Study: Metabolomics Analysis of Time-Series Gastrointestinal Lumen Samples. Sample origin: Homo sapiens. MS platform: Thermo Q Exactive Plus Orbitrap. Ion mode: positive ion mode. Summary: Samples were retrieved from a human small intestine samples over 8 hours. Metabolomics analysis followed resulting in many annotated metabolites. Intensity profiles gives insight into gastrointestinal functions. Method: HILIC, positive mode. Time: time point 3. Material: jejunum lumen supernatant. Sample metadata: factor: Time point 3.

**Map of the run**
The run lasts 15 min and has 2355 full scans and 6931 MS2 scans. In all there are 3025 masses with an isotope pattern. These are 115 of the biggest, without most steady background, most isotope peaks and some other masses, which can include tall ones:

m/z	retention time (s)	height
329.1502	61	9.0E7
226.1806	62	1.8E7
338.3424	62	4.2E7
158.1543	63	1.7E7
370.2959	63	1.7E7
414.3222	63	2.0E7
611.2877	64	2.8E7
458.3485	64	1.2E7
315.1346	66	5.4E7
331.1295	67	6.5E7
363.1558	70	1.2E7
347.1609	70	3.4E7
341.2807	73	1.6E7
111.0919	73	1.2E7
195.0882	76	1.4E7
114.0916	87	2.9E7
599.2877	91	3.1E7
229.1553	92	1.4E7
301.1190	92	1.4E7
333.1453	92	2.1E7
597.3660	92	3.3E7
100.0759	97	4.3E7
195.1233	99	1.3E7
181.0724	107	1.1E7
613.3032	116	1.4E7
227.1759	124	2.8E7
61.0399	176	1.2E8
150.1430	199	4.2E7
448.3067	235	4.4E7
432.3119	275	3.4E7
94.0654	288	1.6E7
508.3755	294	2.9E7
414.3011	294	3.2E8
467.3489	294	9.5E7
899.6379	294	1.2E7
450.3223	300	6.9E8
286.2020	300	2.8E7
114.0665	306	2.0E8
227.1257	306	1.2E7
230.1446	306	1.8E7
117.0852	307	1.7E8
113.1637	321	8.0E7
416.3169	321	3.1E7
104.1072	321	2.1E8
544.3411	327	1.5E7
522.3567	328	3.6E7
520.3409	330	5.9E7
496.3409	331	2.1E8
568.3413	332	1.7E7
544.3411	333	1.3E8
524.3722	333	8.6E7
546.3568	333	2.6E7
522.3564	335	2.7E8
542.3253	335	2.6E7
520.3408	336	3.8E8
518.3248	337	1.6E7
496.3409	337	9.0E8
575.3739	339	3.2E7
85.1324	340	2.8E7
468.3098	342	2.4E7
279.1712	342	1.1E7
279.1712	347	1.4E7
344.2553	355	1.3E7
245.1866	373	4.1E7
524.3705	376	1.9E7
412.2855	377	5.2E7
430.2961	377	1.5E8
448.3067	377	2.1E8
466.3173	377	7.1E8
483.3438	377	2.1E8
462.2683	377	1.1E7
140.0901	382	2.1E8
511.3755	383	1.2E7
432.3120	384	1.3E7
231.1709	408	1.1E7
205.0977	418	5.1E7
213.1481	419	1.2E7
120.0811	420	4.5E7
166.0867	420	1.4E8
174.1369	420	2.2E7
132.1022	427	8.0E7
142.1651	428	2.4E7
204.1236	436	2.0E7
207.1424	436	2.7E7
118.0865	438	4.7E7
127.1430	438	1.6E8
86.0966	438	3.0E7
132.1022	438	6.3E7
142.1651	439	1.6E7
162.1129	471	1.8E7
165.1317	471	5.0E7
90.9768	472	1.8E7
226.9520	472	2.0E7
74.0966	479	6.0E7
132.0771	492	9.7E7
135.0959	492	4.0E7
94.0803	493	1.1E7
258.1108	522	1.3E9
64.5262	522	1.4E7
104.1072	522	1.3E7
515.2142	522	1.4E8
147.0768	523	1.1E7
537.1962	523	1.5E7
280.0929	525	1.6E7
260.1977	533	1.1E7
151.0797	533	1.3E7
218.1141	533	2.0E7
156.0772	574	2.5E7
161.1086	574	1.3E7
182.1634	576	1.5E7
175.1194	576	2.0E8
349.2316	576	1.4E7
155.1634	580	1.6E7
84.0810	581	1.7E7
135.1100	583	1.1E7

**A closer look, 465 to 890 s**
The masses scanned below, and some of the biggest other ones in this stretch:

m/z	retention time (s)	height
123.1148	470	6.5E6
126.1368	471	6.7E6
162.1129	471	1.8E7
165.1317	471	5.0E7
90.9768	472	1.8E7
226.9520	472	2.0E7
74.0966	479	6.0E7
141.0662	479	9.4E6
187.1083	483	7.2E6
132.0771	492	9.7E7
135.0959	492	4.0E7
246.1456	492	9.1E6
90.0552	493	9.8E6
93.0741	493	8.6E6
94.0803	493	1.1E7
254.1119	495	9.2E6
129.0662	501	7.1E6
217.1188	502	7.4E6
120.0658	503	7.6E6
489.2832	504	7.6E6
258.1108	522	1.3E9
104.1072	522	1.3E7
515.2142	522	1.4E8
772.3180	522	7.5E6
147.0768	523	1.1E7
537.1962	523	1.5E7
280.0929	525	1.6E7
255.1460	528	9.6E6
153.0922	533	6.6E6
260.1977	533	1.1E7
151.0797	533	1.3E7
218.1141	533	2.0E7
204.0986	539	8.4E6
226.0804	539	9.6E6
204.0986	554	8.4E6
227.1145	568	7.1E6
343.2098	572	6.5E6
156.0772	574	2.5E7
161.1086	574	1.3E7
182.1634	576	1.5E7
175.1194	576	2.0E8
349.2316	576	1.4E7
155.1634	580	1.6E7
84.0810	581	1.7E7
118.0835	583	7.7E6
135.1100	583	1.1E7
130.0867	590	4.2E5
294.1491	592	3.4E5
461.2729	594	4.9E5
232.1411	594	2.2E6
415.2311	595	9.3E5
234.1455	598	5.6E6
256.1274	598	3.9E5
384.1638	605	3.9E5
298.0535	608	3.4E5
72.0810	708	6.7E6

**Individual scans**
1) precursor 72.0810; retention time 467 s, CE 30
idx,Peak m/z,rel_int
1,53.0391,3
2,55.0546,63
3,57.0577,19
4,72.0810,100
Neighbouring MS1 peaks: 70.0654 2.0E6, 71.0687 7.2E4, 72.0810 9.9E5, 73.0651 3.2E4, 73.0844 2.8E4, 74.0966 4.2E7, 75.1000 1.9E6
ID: The ion is C4H10N+. Estimated probability 1.00.
Assigned peaks:
- 55.0546 C4H7+ (NH3 lost)
- 72.0810 C4H10N+ precursor

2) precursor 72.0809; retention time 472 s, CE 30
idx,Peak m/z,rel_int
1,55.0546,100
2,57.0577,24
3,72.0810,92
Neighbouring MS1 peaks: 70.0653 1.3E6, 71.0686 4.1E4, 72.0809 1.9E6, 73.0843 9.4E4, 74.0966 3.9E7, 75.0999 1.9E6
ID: The ion is C4H10N+. Estimated probability 1.00.
Assigned peaks:
- 55.0546 C4H7+ (NH3 lost)
- 72.0810 C4H10N+ precursor

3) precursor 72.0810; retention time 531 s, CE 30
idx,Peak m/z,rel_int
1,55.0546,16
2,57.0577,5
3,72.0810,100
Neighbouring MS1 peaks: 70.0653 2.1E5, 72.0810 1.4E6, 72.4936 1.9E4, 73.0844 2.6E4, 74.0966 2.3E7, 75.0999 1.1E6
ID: The ion is C4H10N+. Possibly formed in the source. Estimated probability 1.00.
Assigned peaks:
- 55.0546 C4H7+ (NH3 lost)
- 72.0810 C4H10N+ precursor

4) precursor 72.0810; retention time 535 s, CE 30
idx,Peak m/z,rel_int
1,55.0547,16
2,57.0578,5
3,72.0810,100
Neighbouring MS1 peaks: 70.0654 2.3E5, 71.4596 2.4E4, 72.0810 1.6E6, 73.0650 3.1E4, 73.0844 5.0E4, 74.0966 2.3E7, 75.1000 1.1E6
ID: The ion is C4H10N+. Possibly formed in the source. Estimated probability 1.00.
Assigned peaks:
- 55.0547 C4H7+ (NH3 lost)
- 72.0810 C4H10N+ precursor

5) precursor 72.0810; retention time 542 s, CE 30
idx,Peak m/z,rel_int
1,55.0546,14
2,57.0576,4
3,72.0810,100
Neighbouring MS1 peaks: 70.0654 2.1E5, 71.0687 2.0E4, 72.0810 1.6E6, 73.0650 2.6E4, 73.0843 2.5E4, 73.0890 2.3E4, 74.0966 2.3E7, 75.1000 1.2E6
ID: The ion is C4H10N+. Estimated probability 1.00.
Assigned peaks:
- 55.0546 C4H7+ (NH3 lost)
- 72.0810 C4H10N+ precursor

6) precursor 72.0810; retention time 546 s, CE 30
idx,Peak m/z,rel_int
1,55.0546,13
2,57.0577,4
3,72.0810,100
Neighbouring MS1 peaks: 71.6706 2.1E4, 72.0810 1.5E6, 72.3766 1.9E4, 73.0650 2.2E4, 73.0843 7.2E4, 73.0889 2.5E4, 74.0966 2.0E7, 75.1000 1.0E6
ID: The ion is C4H10N+. Estimated probability 1.00.
Assigned peaks:
- 55.0546 C4H7+ (NH3 lost)
- 72.0810 C4H10N+ precursor

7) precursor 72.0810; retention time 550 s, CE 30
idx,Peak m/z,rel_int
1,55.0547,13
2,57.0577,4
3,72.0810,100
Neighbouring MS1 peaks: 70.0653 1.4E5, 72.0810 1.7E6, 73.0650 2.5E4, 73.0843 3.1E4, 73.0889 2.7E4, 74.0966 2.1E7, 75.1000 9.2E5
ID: The ion is C4H10N+. Estimated probability 1.00.
Assigned peaks:
- 55.0547 C4H7+ (NH3 lost)
- 72.0810 C4H10N+ precursor

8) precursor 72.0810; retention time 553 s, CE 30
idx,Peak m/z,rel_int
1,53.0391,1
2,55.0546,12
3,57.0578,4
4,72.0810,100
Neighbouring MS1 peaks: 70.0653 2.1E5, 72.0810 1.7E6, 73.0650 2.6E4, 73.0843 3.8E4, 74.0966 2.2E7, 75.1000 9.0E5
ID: Likely formula C4H9N ([M+H]+, ion C4H10N+). Estimated probability 0.92.
Assigned peaks:
- 55.0546 C4H7+ (NH3 lost)
- 72.0810 C4H10N+ precursor
Structure candidates, most likely first:
- Pyrrolidine, C1CCNC1 as [M+H]+, p=0.25
- 1-amino-2-methylpropan-2-ol, CC(C)(O)CN as [M+H-H2O]+, p=0.05
- not listed, p=0.70

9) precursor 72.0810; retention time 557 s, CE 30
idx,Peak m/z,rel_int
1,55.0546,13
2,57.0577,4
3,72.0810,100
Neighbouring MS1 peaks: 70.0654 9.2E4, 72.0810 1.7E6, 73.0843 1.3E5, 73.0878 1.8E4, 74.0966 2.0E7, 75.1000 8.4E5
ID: The ion is C4H10N+. Possibly formed in the source. Estimated probability 1.00.
Assigned peaks:
- 55.0546 C4H7+ (NH3 lost)
- 72.0810 C4H10N+ precursor

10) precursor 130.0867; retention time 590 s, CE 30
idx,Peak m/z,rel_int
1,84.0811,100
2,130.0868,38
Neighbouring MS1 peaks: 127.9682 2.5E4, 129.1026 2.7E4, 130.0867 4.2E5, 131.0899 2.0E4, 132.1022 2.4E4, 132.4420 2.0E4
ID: Likely formula C6H11NO2 ([M+H]+, ion C6H12NO2+). A better scan would help confirm this. Estimated probability 0.78.
Assigned peaks:
- 84.0811 C5H10N+ (CH2O2 lost)
- 130.0868 C6H12NO2+ precursor
Structure candidates for C6H11NO2 [M+H]+, most likely first:
- cycloleucine, NC1(C(=O)O)CCCC1, p=0.10
- Pipecolic acid, O=C(O)C1CCCCN1, p=0.03
- not listed, p=0.87

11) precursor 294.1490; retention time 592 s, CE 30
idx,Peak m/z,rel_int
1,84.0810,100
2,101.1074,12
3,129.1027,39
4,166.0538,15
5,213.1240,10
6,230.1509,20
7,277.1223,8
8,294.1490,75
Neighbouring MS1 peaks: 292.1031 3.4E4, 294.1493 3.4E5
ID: Likely formula C11H23N3O4S ([M+H]+, ion C11H24N3O4S+). Estimated probability 0.92.
Assigned peaks:
- 84.0810 C5H10N+
- 101.1074 C5H13N2+
- 129.1027 C6H13N2O+
- 166.0538 C5H12NO3S+
- 213.1240 C10H17N2O3+
- 230.1509 C10H20N3O3+ (CH4OS lost)
- 277.1223 C11H21N2O4S+ (NH3 lost)
- 294.1490 C11H24N3O4S+ precursor
Structure candidates for C11H23N3O4S [M+H]+, most likely first:
- 2-(2,6-diaminohexanoylamino)-4-methylsulfinylbutanoic acid, CS(=O)CCC(NC(=O)C(N)CCCCN)C(=O)O, p=0.25
- CS(=O)CCC(N)C(=O)NC(CCCCN)C(=O)O (in silico), p=0.06
- not listed, p=0.69

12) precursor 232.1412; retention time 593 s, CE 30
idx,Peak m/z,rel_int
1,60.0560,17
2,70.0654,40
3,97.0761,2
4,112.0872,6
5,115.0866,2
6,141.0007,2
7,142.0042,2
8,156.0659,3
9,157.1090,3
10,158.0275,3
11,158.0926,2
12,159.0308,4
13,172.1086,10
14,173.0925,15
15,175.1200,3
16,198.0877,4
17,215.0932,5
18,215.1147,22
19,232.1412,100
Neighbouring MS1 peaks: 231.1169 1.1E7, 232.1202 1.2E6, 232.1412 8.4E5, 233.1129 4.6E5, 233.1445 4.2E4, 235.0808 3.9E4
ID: Likely formula C8H17N5O3 ([M+H]+, ion C8H18N5O3+). Estimated probability 0.99.
Assigned peaks:
- 70.0654 C4H8N+
- 97.0761 C5H9N2+
- 112.0872 C5H10N3+
- 115.0866 C5H11N2O+
- 157.1090 C6H13N4O+ (C2H5NO2 lost)
- 158.0926 C6H12N3O2+ (C2H6N2O lost)
- 172.1086 C7H14N3O2+ (CH4N2O lost)
- 173.0925 C7H13N2O3+ (CH5N3 lost)
- 175.1200 C6H15N4O2+ (C2H3NO lost)
- 215.1147 C8H15N4O3+ (NH3 lost)
- 232.1412 C8H18N5O3+ precursor
Structure candidates for C8H17N5O3 [M+H]+, most likely first:
- Arginylglycine, N=C(N)NCCCC(N)C(=O)NCC(=O)O, p=0.24
- Gly-Arg, N=C(N)NCCCC(NC(=O)CN)C(=O)O, p=0.09
- not listed, p=0.67

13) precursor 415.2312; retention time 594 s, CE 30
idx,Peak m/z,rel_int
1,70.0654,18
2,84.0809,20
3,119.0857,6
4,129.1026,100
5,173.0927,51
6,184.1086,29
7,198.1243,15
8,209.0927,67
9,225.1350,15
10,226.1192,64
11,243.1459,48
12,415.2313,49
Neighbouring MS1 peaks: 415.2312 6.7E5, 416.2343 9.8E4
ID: Likely formula C17H30N6O6 ([M+H]+, ion C17H31N6O6+). Estimated probability 0.99.
Assigned peaks:
- 70.0654 C4H8N+
- 84.0809 C5H10N+
- 119.0857 C9H11+
- 129.1026 C6H13N2O+
- 173.0927 C7H13N2O3+
- 184.1086 C8H14N3O2+
- 198.1243 C9H16N3O2+
- 209.0927 C10H13N2O3+
- 225.1350 C10H17N4O2+
- 226.1192 C10H16N3O3+
- 243.1459 C10H19N4O3+
- 415.2313 C17H31N6O6+ precursor
Structure candidates for C17H30N6O6 [M+H]+, most likely first:
- NCCCCC(NC(=O)C(N)CC(N)=O)C(=O)N1CCCC1C(=O)NCC(=O)O (in silico), p=0.18
- not listed, p=0.82

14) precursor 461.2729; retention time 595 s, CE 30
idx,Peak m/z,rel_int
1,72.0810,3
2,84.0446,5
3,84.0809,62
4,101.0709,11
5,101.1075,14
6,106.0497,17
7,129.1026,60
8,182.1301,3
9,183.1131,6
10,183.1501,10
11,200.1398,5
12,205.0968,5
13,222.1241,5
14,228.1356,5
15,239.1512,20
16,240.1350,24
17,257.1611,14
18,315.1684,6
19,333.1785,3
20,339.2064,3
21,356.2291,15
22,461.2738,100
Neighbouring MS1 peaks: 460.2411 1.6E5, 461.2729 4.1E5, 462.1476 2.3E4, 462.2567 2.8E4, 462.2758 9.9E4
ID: Likely formula C19H36N6O7 ([M+H]+, ion C19H37N6O7+). Estimated probability 0.99.
Assigned peaks:
- 72.0810 C4H10N+
- 84.0446 C4H6NO+
- 84.0809 C5H10N+
- 101.0709 C4H9N2O+
- 101.1075 C5H13N2+
- 106.0497 C3H8NO3+
- 129.1026 C6H13N2O+
- 182.1301 C9H16N3O+
- 183.1131 C9H15N2O2+
- 183.1501 C10H19N2O+
- 200.1398 C9H18N3O2+
- 205.0968 C11H13N2O2+
- 222.1241 C11H16N3O2+
- 228.1356 C10H18N3O3+
- 239.1512 C11H19N4O2+
- 240.1350 C11H18N3O3+
- 257.1611 C11H21N4O3+
- 333.1785 C13H25N4O6+
- 356.2291 C16H30N5O4+
- 461.2738 C19H37N6O7+ precursor
Structure candidates for C19H36N6O7 [M+H]+, most likely first:
- CC(C)C(NC(=O)C(CCC(N)=O)NC(=O)C(N)CCCCN)C(=O)NC(CO)C(=O)O (in silico), p=0.18
- not listed, p=0.82

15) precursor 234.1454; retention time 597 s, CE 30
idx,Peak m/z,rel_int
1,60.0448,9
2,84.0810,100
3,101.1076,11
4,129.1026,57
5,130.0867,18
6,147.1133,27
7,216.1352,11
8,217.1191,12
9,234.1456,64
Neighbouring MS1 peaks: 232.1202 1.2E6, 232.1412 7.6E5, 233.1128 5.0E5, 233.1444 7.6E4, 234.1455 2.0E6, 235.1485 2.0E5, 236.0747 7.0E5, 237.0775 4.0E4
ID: Likely Seryl-lysine, NCCCCC(NC(=O)C(N)CO)C(=O)O or a close isomer (C9H19N3O4, [M+H]+). Estimated probability 0.78.
Assigned peaks:
- 60.0448 C2H6NO+
- 84.0810 C5H10N+
- 101.1076 C5H13N2+
- 129.1026 C6H13N2O+
- 130.0867 C6H12NO2+
- 147.1133 C6H15N2O2+ (C3H5NO2 lost)
- 216.1352 C9H18N3O3+ (H2O lost)
- 217.1191 C9H17N2O4+ (NH3 lost)
- 234.1456 C9H20N3O4+ precursor

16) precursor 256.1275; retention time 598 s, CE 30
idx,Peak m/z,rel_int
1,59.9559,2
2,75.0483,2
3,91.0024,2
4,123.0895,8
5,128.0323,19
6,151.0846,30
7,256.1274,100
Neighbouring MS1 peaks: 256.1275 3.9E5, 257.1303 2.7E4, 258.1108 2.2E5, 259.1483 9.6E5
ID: Elutes with scan 15, and together they fit one molecule, C9H19N3O4, as [M+H]+ there and [M+Na]+ here. The ion is then C9H19N3NaO4+.
Assigned peaks:
- 91.0024 C2H3O4+
- 123.0895 C5H12N2Na+
- 128.0323 C3H7NNaO3+
- 151.0846 C6H12N2NaO+
- 256.1274 C9H19N3NaO4+ precursor

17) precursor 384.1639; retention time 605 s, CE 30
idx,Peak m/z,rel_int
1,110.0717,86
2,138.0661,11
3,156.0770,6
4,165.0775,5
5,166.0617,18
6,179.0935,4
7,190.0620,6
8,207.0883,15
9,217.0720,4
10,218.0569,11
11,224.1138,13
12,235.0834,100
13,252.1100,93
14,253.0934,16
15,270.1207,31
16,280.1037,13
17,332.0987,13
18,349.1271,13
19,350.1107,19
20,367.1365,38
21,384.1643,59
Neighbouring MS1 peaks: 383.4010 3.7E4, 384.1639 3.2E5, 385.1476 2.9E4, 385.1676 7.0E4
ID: Likely formula C14H21N7O6 ([M+H]+, ion C14H22N7O6+). Estimated probability 0.71.
Assigned peaks:
- 110.0717 C5H8N3+
- 138.0661 C6H8N3O+
- 156.0770 C6H10N3O2+
- 165.0775 C7H9N4O+
- 166.0617 C7H8N3O2+
- 179.0935 C8H11N4O+
- 190.0620 C9H8N3O2+
- 207.0883 C9H11N4O2+
- 218.0569 C10H8N3O3+
- 235.0834 C10H11N4O3+
- 252.1100 C10H14N5O3+
- 253.0934 C10H13N4O4+
- 270.1207 C10H16N5O4+
- 349.1271 C14H17N6O5+ (H2O + NH3 lost)
- 367.1365 C14H19N6O6+ (NH3 lost)
- 384.1643 C14H22N7O6+ precursor
Structure candidates for C14H21N7O6 [M+H]+, most likely first:
- NC(=O)CC(N)C(=O)NC(Cc1cnc[nH]1)C(=O)NC(CC(N)=O)C(=O)O, p=0.17
- NC(=O)CC(NC(=O)C(CC(N)=O)NC(=O)C(N)Cc1cnc[nH]1)C(=O)O, p=0.16
- NC(=O)CC(NC(=O)C(N)Cc1cnc[nH]1)C(=O)NC(CC(=O)O)C(N)=O (in silico), p=0.03
- not listed, p=0.64

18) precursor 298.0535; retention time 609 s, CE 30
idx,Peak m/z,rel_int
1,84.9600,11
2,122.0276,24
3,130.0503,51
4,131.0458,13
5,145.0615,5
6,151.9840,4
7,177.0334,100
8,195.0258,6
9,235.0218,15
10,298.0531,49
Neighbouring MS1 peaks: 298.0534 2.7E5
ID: Likely Cystinylglycine, NC(CSSCC(N)C(=O)NCC(=O)O)C(=O)O or a close isomer (C8H15N3O5S2, [M+H]+). Estimated probability 0.80.
Assigned peaks:
- 122.0276 C3H8NO2S+
- 130.0503 C5H8NO3+
- 131.0458 C4H7N2O3+
- 145.0615 C5H9N2O3+
- 151.9840 C3H6NO2S2+
- 177.0334 C5H9N2O3S+
- 195.0258 C5H11N2O2S2+
- 235.0218 C7H11N2O3S2+ (CH5NO2 lost)
- 298.0531 C8H16N3O5S2+ precursor

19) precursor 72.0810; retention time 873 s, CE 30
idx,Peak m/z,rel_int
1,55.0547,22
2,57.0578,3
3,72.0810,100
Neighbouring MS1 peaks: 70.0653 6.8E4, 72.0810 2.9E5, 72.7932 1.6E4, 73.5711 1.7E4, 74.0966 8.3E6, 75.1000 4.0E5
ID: The ion is C4H10N+. Estimated probability 1.00.
Assigned peaks:
- 55.0547 C4H7+ (NH3 lost)
- 72.0810 C4H10N+ precursor

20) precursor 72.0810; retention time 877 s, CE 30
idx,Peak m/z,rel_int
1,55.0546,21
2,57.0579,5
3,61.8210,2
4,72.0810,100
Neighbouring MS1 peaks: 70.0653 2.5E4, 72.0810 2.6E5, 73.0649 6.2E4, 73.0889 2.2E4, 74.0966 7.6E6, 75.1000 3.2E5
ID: The ion is C4H10N+. Estimated probability 1.00.
Assigned peaks:
- 55.0546 C4H7+ (NH3 lost)
- 72.0810 C4H10N+ precursor

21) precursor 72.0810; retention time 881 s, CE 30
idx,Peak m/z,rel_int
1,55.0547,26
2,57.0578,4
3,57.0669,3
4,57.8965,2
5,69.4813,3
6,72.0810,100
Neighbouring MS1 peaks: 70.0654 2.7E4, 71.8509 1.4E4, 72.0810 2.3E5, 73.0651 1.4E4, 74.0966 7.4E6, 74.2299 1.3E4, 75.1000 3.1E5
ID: The ion is C4H10N+. Estimated probability 1.00.
Assigned peaks:
- 55.0547 C4H7+ (NH3 lost)
- 72.0810 C4H10N+ precursor

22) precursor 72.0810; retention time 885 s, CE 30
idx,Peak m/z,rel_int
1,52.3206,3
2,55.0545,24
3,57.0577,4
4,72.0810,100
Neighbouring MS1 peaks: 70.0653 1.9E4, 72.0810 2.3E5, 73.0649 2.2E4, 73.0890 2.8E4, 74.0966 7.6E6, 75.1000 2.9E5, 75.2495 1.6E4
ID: The ion is C4H10N+. Estimated probability 1.00.
Assigned peaks:
- 55.0545 C4H7+ (NH3 lost)
- 72.0810 C4H10N+ precursor

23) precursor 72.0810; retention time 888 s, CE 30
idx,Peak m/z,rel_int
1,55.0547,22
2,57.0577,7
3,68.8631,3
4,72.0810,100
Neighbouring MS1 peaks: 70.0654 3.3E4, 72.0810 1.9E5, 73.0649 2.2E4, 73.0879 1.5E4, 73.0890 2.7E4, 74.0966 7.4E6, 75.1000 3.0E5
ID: The ion is C4H10N+. Estimated probability 1.00.
Assigned peaks:
- 55.0547 C4H7+ (NH3 lost)
- 72.0810 C4H10N+ precursor

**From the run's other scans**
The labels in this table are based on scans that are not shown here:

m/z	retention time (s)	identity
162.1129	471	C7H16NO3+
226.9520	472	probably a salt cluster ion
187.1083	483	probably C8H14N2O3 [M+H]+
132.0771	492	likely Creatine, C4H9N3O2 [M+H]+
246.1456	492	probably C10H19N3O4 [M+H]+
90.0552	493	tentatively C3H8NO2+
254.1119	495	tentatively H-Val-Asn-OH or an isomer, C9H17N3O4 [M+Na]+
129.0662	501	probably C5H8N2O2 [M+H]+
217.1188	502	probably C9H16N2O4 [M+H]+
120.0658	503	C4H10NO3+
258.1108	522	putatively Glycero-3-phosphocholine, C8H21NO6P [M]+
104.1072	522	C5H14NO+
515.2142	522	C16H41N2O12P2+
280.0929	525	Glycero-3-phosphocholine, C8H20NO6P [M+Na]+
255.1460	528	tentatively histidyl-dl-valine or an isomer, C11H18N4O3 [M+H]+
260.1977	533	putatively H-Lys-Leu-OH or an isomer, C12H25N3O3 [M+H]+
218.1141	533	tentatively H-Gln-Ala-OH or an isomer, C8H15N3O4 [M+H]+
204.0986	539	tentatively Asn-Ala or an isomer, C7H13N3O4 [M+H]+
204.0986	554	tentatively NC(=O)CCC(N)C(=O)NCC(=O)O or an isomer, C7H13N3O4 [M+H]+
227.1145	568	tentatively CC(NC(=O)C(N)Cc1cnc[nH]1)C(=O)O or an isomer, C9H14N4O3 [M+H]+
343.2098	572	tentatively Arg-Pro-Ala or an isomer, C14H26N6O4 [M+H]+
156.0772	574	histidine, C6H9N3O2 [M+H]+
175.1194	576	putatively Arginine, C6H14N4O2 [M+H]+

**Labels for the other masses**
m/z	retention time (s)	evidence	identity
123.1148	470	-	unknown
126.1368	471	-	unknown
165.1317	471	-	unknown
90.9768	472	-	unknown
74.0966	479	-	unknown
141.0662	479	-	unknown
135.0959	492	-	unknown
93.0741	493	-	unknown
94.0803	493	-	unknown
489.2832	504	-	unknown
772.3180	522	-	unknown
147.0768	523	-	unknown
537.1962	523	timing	probably [2M+Na]+ of the molecule that gives 280.0929 (Glycero-3-phosphocholine)
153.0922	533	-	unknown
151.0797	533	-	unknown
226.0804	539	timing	probably [M+Na]+ of the molecule that gives 204.0986 (tentatively Asn-Ala or an isomer)
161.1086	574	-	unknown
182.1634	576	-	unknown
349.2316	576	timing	probably [2M+H]+ of the molecule that gives 175.1194 (putatively Arginine)
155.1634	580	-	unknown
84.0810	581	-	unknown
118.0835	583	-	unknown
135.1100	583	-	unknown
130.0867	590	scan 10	probably C6H11NO2 [M+H]+
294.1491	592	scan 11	probably C11H23N3O4S [M+H]+
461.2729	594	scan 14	probably C19H36N6O7 [M+H]+
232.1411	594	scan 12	probably C8H17N5O3 [M+H]+
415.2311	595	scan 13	probably C17H30N6O6 [M+H]+
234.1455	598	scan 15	likely Seryl-lysine or an isomer, C9H19N3O4 [M+H]+
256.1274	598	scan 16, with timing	probably [M+Na]+ of the molecule that gives 234.1455 (likely Seryl-lysine or an isomer)
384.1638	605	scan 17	probably C14H21N7O6 [M+H]+
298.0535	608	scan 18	likely Cystinylglycine or an isomer, C8H15N3O5S2 [M+H]+
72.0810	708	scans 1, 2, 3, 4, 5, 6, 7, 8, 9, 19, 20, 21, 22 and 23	probably C4H9N [M+H]+

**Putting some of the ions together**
- At 525 s, 2 masses probably come from one molecule, Glycero-3-phosphocholine (C8H20NO6P): 280.0929 [M+Na]+ and 537.1962 [2M+Na]+.
- At 539 s, 2 masses probably come from one molecule, tentatively Asn-Ala or an isomer (C7H13N3O4): 204.0986 [M+H]+ and 226.0804 [M+Na]+.
- At 576 s, 2 masses probably come from one molecule, putatively Arginine (C6H14N4O2): 175.1194 [M+H]+ and 349.2316 [2M+H]+.
- At 598 s, 2 masses probably come from one molecule, likely Seryl-lysine or an isomer (C9H19N3O4): 234.1455 [M+H]+ and 256.1274 [M+Na]+.